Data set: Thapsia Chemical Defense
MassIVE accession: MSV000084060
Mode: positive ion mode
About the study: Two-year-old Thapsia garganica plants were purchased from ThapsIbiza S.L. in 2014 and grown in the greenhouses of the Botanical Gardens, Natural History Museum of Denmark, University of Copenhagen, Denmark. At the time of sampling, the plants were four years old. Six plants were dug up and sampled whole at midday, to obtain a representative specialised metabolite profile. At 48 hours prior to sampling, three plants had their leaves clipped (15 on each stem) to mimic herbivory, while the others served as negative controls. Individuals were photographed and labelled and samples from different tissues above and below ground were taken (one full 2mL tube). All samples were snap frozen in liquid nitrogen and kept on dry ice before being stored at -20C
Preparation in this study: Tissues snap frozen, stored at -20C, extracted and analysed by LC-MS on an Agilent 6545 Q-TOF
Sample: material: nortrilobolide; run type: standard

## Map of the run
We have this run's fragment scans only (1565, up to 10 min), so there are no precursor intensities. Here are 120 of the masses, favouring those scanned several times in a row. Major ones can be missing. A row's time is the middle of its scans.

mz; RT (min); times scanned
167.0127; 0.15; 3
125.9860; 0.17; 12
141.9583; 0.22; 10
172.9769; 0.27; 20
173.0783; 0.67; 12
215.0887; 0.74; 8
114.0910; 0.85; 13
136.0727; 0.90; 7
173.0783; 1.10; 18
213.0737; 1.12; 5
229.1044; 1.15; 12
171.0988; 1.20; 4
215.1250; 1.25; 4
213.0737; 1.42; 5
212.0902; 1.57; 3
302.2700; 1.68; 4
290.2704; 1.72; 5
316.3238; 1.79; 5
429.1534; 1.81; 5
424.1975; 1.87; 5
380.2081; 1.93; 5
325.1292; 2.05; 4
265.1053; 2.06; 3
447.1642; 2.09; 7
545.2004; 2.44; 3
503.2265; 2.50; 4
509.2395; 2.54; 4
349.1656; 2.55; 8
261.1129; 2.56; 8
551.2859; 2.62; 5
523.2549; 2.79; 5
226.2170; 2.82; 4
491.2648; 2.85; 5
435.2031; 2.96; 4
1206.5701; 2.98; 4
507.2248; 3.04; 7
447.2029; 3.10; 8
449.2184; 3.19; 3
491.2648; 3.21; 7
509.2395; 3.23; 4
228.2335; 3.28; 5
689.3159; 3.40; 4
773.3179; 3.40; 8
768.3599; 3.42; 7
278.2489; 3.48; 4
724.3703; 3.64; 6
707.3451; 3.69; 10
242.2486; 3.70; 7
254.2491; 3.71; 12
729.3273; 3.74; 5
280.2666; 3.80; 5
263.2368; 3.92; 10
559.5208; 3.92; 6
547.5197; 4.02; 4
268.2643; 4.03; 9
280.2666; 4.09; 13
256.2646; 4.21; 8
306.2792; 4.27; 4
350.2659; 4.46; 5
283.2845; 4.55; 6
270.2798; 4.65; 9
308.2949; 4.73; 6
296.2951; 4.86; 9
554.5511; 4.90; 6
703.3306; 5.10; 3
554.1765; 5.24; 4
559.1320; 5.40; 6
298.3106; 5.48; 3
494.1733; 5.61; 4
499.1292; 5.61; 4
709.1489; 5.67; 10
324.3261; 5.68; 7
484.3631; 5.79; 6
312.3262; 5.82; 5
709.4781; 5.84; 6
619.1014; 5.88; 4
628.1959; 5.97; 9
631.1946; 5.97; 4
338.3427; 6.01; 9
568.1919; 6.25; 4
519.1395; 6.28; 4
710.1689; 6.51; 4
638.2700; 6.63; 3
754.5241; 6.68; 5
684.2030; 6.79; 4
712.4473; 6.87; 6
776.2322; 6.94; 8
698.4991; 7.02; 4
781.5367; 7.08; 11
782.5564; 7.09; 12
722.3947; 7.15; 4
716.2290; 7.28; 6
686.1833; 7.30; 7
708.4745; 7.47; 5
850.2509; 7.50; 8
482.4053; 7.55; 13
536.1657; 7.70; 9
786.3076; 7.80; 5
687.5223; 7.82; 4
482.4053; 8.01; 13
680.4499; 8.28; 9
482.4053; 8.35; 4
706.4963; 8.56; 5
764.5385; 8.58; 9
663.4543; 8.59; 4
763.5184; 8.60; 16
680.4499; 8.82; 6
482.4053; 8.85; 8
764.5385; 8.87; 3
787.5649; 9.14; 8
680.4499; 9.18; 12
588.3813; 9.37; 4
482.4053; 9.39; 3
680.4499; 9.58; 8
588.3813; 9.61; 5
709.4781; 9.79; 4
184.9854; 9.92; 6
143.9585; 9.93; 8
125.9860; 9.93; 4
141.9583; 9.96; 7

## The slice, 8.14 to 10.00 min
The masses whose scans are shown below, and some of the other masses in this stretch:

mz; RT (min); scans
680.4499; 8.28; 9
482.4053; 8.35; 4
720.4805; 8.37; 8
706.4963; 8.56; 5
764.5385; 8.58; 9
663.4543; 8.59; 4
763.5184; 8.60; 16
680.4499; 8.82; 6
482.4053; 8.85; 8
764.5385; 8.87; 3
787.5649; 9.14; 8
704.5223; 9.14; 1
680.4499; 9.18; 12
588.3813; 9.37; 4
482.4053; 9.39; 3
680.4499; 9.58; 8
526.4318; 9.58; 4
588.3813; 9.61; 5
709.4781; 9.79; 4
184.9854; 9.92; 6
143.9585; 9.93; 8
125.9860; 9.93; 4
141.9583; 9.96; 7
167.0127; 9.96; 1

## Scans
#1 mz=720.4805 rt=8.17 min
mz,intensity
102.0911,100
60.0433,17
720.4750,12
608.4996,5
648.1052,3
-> By mass alone: 60.0433 C2H6NO+. Ranked ion formulas (unconfirmed): C37H71NO10P+ 0.29.

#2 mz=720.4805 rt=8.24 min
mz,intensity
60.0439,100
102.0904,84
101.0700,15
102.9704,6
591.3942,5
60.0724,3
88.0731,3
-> By mass alone: 101.0700 C4H9N2O+, 60.0439 C2H6NO+.

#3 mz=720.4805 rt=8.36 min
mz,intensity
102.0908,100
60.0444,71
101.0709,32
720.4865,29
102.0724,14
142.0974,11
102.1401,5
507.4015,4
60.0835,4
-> By mass alone: 101.0709 C4H9N2O+, 60.0444 C2H6NO+.

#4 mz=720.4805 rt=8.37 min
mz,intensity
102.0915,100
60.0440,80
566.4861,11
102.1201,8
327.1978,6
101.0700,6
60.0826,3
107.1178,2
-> By mass alone: 101.0700 C4H9N2O+, 60.0440 C2H6NO+.

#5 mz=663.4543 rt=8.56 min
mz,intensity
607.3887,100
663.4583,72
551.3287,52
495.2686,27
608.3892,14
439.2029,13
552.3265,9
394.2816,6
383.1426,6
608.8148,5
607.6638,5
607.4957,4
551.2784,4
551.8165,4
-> Losses from the precursor: C4H8 to 607.3887. Ranked ion formulas (unconfirmed): C49H59O+ 0.08. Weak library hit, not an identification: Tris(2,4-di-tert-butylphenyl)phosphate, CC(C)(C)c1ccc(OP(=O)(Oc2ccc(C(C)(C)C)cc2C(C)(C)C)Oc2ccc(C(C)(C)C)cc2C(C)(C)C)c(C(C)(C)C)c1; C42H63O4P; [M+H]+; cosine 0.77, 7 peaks.

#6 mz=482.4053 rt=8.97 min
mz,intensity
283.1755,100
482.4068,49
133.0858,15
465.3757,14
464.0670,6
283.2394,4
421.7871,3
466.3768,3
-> Ion C25H56NO7+, likely [M+NH4]+ of C25H52O7; structure open. Confidence 0.90. Likely class: Organooxygen compounds.
Peaks: 283.1755 C12H27O7+ | 465.3757 C25H53O7+ (NH3 lost) | 482.4068 precursor
Candidates for C25H52O7 [M+NH4]+, with the chance of each: CCCCCCCCCCCCCOCCOCCOCCOCCOCCOCCO (0.22) | CCCCCCCCCCCC(C)OCCOCCOCCOCCOCCOCCO (in silico) (0.10) | not listed (0.68)

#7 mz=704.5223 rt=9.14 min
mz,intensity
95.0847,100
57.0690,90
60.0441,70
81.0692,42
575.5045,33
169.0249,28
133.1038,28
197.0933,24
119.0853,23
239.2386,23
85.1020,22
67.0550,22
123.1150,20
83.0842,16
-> Tentative composition C38H75NO8P+. Confidence 0.59.
Peaks: 57.0690 C4H9+ | 67.0550 C5H7+ | 81.0692 C6H9+ | 83.0842 C6H11+ | 85.1020 C6H13+ | 95.0847 C7H11+ | 119.0853 C9H11+ | 169.0249 C4H10O5P+ | 197.0933 C7H18O4P+ | 575.5045 C37H67O4+

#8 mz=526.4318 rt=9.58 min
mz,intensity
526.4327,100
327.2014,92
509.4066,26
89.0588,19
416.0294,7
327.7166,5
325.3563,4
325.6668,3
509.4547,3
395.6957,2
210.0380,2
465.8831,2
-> Ion C27H60NO8+, likely [M+NH4]+ of C27H56O8; structure open. Confidence 0.87.
Peaks: 327.2014 C14H31O8+ | 509.4066 C27H57O8+ (NH3 lost) | 526.4327 precursor
Candidates for C27H56O8 [M+NH4]+, with the chance of each: CCCCCCCCCCCCCOCCOCCOCCOCCOCCOCCOCCO (0.09) | CCCCCCCCCCCC(C)OCCOCCOCCOCCOCCOCCOCCO (in silico) (0.03) | not listed (0.88)

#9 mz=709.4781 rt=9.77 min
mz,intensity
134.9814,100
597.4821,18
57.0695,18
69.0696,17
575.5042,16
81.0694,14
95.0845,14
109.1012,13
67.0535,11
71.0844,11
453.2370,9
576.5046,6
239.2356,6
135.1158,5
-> Ion C38H71NaO8P+, likely [M+Na]+ of C38H71O8P; structure open. Confidence 0.92.
Peaks: 57.0695 C4H9+ | 67.0535 C5H7+ | 69.0696 C5H9+ | 71.0844 C5H11+ | 81.0694 C6H9+ | 95.0845 C7H11+ | 109.1012 C8H13+ | 134.9814 CH5NaO4P+ | 135.1158 C10H15+ | 239.2356 C16H31O+ | 453.2370 C22H39NaO6P+ | 575.5042 C37H67O4+

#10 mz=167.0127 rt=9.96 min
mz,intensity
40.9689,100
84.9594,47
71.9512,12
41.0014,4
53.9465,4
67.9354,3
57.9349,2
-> Likely inorganic or metal-containing ion. Confidence 0.80.

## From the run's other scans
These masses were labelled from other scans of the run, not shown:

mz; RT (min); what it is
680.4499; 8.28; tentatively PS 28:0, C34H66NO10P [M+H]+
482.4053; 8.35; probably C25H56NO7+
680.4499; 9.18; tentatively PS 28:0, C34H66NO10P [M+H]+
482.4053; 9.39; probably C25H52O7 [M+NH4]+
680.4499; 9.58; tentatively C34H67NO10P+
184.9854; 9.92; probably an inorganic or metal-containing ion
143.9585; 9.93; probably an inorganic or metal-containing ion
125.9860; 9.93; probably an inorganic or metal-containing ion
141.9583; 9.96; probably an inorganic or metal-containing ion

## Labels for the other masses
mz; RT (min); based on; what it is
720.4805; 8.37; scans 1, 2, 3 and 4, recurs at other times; unassigned (perhaps background, or a peak's tail)
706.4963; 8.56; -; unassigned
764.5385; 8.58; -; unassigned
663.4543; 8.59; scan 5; unassigned
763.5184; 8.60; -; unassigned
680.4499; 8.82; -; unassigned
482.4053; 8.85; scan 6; probably C25H52O7 [M+NH4]+
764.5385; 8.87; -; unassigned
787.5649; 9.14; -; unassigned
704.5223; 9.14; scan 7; tentatively C38H75NO8P+
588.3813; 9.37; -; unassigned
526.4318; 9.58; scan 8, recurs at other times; probably C27H56O8 [M+NH4]+ (perhaps background, or a peak's tail)
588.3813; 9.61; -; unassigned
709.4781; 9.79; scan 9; probably C38H71O8P [M+Na]+
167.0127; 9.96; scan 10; probably an inorganic or metal-containing ion